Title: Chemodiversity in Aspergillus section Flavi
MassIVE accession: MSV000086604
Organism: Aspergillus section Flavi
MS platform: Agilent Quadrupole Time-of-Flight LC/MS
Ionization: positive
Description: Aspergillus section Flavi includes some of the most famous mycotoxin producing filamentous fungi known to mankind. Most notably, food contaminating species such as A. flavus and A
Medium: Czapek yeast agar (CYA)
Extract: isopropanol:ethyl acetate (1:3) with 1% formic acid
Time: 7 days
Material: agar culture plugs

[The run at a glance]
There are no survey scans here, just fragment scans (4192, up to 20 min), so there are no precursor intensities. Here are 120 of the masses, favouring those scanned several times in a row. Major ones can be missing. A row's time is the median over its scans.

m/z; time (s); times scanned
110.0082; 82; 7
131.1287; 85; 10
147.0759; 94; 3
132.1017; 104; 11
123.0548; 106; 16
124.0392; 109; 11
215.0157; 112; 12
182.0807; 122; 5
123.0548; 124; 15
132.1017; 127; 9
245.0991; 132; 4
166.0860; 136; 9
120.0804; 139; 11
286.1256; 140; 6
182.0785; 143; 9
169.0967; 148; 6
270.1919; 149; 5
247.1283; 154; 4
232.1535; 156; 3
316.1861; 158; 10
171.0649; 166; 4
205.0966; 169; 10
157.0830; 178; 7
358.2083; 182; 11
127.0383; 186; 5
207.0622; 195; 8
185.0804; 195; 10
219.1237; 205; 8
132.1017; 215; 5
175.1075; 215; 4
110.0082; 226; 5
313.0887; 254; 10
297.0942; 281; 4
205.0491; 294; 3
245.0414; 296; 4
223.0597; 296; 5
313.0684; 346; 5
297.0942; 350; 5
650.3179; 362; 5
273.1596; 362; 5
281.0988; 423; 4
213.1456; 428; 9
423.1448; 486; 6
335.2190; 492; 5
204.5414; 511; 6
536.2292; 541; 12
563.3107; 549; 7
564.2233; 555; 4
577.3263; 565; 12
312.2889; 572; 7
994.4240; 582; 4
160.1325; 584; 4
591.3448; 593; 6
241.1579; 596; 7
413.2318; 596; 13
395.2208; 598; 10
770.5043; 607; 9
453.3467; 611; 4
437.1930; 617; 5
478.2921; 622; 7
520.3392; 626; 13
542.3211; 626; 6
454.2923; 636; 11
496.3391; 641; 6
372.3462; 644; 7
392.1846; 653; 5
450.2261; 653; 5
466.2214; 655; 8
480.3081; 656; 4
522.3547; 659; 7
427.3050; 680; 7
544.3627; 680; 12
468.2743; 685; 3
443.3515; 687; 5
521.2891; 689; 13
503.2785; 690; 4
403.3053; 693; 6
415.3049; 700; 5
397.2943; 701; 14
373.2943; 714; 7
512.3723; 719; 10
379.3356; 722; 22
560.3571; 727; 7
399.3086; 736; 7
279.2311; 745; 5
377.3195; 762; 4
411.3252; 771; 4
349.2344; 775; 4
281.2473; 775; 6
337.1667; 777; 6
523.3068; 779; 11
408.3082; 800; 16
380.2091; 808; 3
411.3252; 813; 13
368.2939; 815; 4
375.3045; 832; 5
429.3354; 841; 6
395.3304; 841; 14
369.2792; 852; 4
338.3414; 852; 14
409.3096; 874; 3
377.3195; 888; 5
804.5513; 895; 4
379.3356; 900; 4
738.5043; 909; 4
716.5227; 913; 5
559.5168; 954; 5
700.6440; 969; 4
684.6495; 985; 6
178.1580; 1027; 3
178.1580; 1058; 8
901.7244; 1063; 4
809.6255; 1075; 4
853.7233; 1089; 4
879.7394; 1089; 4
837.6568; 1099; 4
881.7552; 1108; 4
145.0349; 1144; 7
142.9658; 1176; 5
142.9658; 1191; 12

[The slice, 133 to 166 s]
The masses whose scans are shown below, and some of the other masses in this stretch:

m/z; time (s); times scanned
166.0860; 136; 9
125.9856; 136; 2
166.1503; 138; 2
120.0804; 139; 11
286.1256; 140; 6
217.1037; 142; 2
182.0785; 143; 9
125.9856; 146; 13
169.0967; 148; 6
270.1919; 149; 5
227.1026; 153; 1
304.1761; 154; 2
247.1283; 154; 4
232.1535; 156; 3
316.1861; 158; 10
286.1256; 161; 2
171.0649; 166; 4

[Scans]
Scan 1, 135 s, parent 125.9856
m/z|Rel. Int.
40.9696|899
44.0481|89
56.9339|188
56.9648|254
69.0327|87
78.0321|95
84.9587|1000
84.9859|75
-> Likely inorganic or metal-containing ion. Confidence 0.80.

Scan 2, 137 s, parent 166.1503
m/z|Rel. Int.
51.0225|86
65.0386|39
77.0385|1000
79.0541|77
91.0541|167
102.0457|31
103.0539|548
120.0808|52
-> No confident match or formula.

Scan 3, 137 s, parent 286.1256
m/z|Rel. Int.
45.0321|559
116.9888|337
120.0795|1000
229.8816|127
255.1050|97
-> Composition C11H21NNaO6+; not identified further. This ion alone may not settle the call.

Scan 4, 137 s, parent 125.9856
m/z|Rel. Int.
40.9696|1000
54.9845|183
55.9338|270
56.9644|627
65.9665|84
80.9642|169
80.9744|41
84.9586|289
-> Likely inorganic or metal-containing ion. Confidence 0.80.

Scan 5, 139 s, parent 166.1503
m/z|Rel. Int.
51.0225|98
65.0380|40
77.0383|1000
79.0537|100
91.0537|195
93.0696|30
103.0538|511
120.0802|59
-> Unknown.

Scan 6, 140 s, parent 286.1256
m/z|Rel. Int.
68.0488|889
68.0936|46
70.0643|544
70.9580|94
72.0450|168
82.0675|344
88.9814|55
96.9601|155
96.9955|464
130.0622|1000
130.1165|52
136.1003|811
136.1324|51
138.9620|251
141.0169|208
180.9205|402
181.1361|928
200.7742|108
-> Composition C11H21NNaO6+; not identified further. This ion alone may not settle the call. Much of the strong signal is not assigned to this ion.

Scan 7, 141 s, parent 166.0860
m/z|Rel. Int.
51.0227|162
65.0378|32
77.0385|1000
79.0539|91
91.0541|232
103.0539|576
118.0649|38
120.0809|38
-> Phenylalanine, C9H11NO2, [M+H]+, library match (level 2). SMILES c1cccc(CC(N)C(=O)O)c1.
Peak assignments:
  51.0227 C4H3+
  65.0378 C5H5+
  77.0385 C6H5+ phenyl
  79.0539 C6H7+ (C3H5NO2 lost)
  91.0541 C7H7+ benzyl/tropylium
  103.0539 C8H7+ (CH5NO2 lost)
  118.0649 C8H8N+ (CH4O2 lost)
  120.0809 C8H10N+ phenylalanine immonium

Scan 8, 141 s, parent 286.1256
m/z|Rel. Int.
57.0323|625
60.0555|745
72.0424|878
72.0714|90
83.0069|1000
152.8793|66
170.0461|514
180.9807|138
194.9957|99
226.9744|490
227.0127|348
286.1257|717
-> Composition C11H21NNaO6+; not identified further. This ion alone may not settle the call.

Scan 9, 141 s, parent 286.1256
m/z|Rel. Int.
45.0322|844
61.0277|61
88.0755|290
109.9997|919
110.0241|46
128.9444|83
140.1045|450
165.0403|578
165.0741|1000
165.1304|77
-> Composition C11H21NNaO6+; not identified further. This ion alone may not settle the call.

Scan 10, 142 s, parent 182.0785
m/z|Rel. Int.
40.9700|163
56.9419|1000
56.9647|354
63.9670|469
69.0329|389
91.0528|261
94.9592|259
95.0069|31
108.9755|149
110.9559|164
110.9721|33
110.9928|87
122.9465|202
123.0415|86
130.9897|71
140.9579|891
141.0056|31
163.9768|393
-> Best ion formula, uncertain: C7H13NNaO3+. This scan alone may not settle the call. Much of the strong signal is not assigned to this ion.

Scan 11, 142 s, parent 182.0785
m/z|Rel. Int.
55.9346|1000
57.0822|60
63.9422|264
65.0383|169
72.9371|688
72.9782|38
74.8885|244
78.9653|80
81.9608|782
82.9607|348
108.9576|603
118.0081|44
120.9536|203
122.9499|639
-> Best ion formula, uncertain: C7H13NNaO3+. This scan alone may not settle the call. Much of the strong signal is not assigned to this ion.

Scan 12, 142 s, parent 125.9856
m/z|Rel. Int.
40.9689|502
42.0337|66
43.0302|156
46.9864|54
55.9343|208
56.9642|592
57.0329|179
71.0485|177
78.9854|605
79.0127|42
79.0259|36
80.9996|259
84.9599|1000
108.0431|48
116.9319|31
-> Likely inorganic or metal-containing ion. This scan alone may not settle the call. Confidence 0.78.

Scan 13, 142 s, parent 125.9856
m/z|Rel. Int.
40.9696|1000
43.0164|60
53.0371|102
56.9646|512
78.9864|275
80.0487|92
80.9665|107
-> Likely inorganic or metal-containing ion. This scan alone may not settle the call. Confidence 0.78.

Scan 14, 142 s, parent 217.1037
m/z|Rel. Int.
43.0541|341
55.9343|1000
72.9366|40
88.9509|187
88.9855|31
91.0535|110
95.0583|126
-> Low-mass fragments fit 91.0535 C7H7+, 43.0541 C3H7+.

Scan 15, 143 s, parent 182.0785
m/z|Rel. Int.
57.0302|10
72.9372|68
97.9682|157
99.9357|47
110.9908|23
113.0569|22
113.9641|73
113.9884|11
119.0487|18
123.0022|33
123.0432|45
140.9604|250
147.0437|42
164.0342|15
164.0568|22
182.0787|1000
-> Best ion formula, uncertain: C7H13NNaO3+. This scan alone may not settle the call.

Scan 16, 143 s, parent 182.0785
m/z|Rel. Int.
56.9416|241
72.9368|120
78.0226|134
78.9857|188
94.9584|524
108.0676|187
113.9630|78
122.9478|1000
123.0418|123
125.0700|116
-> Best ion formula, uncertain: C7H13NNaO3+. This scan alone may not settle the call. Much of the strong signal is not assigned to this ion.

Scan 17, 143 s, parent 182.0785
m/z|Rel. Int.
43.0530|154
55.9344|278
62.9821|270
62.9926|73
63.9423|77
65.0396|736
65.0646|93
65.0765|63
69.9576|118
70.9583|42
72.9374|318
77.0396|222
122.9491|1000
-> Best ion formula, uncertain: C7H13NNaO3+. This scan alone may not settle the call. Much of the strong signal is not assigned to this ion.

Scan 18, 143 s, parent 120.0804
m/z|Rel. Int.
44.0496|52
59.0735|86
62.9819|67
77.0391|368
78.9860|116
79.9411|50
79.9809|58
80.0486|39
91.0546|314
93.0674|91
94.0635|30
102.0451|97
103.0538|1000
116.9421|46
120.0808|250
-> Composition C8H10N+; not identified further. This scan alone may not settle the call. Confidence 0.90.
Peak assignments:
  44.0496 C2H6N+ (C6H4 lost)
  77.0391 C6H5+ (C2H5N lost)
  91.0546 C7H7+ (CH3N lost)
  103.0538 C8H7+ (NH3 lost)
  120.0808 C8H10N+ precursor

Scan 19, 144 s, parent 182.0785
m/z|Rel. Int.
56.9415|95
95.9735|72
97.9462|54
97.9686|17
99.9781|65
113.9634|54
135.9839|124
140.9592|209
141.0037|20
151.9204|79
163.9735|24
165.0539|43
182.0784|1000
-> Best ion formula, uncertain: C7H13NNaO3+. This scan alone may not settle the call.

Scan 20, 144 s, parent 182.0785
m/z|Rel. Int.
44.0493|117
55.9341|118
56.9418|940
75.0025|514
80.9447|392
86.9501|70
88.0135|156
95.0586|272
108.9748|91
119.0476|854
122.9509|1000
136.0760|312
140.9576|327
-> Best ion formula, uncertain: C7H13NNaO3+. This scan alone may not settle the call. Much of the strong signal is not assigned to this ion.

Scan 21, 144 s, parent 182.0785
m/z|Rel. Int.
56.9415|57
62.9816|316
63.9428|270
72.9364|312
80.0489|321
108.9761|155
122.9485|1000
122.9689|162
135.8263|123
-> Best ion formula, uncertain: C7H13NNaO3+. This scan alone may not settle the call. Much of the strong signal is not assigned to this ion.

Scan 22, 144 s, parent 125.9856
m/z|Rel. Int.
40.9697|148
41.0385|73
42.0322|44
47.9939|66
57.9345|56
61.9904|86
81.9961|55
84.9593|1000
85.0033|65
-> Likely inorganic or metal-containing ion. Confidence 0.80.

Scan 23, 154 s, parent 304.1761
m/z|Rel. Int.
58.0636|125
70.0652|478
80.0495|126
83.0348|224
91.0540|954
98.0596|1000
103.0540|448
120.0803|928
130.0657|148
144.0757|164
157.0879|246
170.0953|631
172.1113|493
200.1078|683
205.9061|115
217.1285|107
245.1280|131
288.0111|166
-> [M+H]+ of C15H21N5O2; probably N=C(N)NCCCC1NC(=O)C(Cc2ccccc2)NC1=O or a near isomer. Confidence 0.71.
Peak assignments:
  70.0652 C4H8N+
  80.0495 C5H6N+
  91.0540 C7H7+
  98.0596 C5H8NO+
  103.0540 C8H7+
  120.0803 C8H10N+
  130.0657 C9H8N+
  144.0757 C5H10N3O2+
  157.0879 C11H11N+•
  170.0953 C12H12N+
  172.1113 C12H14N+
  245.1280 C14H17N2O2+ (CH5N3 lost)

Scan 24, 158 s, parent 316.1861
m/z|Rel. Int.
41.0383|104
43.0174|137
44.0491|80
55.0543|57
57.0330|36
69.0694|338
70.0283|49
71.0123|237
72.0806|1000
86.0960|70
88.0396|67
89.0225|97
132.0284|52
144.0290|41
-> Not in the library, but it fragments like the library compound (CC(C)CCNC(=O)C(CC(C)C)NC(=O)C1OC1C(=O)O) offset by +0.9952 = +N -CH. That gives C14H25N3O5 ([M+H]+). Treat the relationship as a lead only.
Peak assignments:
  41.0383 C3H5+
  43.0174 C2H3O+
  44.0491 C2H6N+
  57.0330 C3H5O+
  69.0694 C5H9+
  70.0283 C3H4NO+
  71.0123 C3H3O2+
  72.0806 C4H10N+
  86.0960 C5H12N+
  88.0396 C3H6NO2+
  89.0225 C3H5O3+
  132.0284 C4H6NO4+
  144.0290 C5H6NO4+

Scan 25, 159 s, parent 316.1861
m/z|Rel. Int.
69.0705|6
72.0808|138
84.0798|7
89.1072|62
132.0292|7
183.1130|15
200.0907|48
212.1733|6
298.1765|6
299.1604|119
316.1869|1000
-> Likely formula C14H25N3O5 ([M+H]+, ion C14H26N3O5+). Confidence 0.97.
Chance of each structure for C14H25N3O5 [M+H]+:
  CC(C)CC(NC(=O)C1OC1C(=O)O)C(=O)NCCCCN 37%
  CCC(C)C(NC(=O)C1OC1C(=O)O)C(=O)NCCCCN 11%
  not listed 52%
Peak assignments:
  69.0705 C5H9+
  72.0808 C4H10N+
  84.0798 C5H10N+
  89.1072 C4H13N2+
  132.0292 C4H6NO4+
  183.1130 C9H15N2O2+
  200.0907 C9H14NO4+
  298.1765 C14H24N3O4+ (H2O lost)
  299.1604 C14H23N2O5+ (NH3 lost)
  316.1869 C14H26N3O5+ precursor

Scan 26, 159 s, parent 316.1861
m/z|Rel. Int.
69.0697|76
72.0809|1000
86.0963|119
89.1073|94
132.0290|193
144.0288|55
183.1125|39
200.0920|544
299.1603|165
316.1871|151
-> Likely formula C14H25N3O5 ([M+H]+, ion C14H26N3O5+). Confidence 1.00.
Chance of each structure for C14H25N3O5 [M+H]+:
  CC(C)CC(NC(=O)C1OC1C(=O)O)C(=O)NCCCCN 37%
  CCC(C)C(NC(=O)C1OC1C(=O)O)C(=O)NCCCCN 11%
  not listed 52%
Peak assignments:
  69.0697 C5H9+
  72.0809 C4H10N+
  86.0963 C5H12N+
  89.1073 C4H13N2+
  132.0290 C4H6NO4+
  144.0288 C5H6NO4+
  200.0920 C9H14NO4+
  299.1603 C14H23N2O5+ (NH3 lost)
  316.1871 C14H26N3O5+ precursor

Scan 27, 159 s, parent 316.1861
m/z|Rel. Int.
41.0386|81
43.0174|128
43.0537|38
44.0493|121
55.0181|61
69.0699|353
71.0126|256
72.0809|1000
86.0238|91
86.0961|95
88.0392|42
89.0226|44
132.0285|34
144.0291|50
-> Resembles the [M+H]+ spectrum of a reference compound (CC(C)CCNC(=O)C(CC(C)C)NC(=O)C1OC1C(=O)O, m/z 315.1914); the precursor differs by +N -CH. That gives C14H25N3O5 ([M+H]+). The formula is firmer than the structure.
Peak assignments:
  41.0386 C3H5+
  43.0174 C2H3O+
  43.0537 C3H7+
  44.0493 C2H6N+
  55.0181 C3H3O+
  69.0699 C5H9+
  71.0126 C3H3O2+
  72.0809 C4H10N+
  86.0238 C3H4NO2+
  86.0961 C5H12N+
  88.0392 C3H6NO2+
  89.0226 C3H5O3+
  132.0285 C4H6NO4+
  144.0291 C5H6NO4+

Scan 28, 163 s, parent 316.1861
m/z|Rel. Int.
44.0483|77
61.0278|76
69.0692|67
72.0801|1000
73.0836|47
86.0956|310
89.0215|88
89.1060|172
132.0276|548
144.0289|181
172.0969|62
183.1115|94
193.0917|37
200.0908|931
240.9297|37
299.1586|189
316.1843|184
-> Likely formula C14H25N3O5 ([M+H]+, ion C14H26N3O5+). Confidence 0.98. Class: Carboxylic acids and derivatives.
Chance of each structure for C14H25N3O5 [M+H]+:
  CC(C)CC(NC(=O)C1OC1C(=O)O)C(=O)NCCCCN 37%
  CCC(C)C(NC(=O)C1OC1C(=O)O)C(=O)NCCCCN 11%
  not listed 52%
Peak assignments:
  61.0278 C2H5O2+
  69.0692 C5H9+
  72.0801 C4H10N+
  86.0956 C5H12N+
  144.0289 C5H6NO4+
  172.0969 C8H14NO3+
  183.1115 C9H15N2O2+
  200.0908 C9H14NO4+
  299.1586 C14H23N2O5+ (NH3 lost)
  316.1843 C14H26N3O5+ precursor

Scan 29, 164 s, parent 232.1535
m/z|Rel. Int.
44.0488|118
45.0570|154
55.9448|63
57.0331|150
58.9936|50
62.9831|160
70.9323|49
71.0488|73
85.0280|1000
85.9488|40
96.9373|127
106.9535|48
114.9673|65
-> Composition C11H22NO4+; not identified further. Confidence 1.00.
Peak assignments:
  44.0488 C2H6N+
  57.0331 C3H5O+
  71.0488 C4H7O+
  85.0280 C4H5O2+

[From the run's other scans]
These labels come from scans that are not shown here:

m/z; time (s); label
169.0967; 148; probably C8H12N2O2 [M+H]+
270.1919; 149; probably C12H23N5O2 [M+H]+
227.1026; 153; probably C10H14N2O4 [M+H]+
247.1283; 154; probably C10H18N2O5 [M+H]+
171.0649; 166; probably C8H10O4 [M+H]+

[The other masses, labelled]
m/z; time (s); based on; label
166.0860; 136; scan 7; putatively Phenylalanine, C9H11NO2 [M+H]+
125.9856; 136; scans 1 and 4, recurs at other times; probably an inorganic or metal-containing ion (perhaps background, or a peak's tail)
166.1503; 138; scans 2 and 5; unassigned
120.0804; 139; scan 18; probably C8H10N+
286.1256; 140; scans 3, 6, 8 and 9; probably C11H21NNaO6+
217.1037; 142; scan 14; unassigned
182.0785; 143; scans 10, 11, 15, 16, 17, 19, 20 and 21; tentatively C7H13NNaO3+ (the spectrum may be mixed)
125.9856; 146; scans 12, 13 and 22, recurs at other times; probably an inorganic or metal-containing ion (perhaps background, or a peak's tail)
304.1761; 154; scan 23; likely N=C(N)NCCCC1NC(=O)C(Cc2ccccc2)NC1=O or an isomer, C15H21N5O2 [M+H]+
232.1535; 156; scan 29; C11H22NO4+
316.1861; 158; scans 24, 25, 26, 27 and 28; probably C14H25N3O5 [M+H]+
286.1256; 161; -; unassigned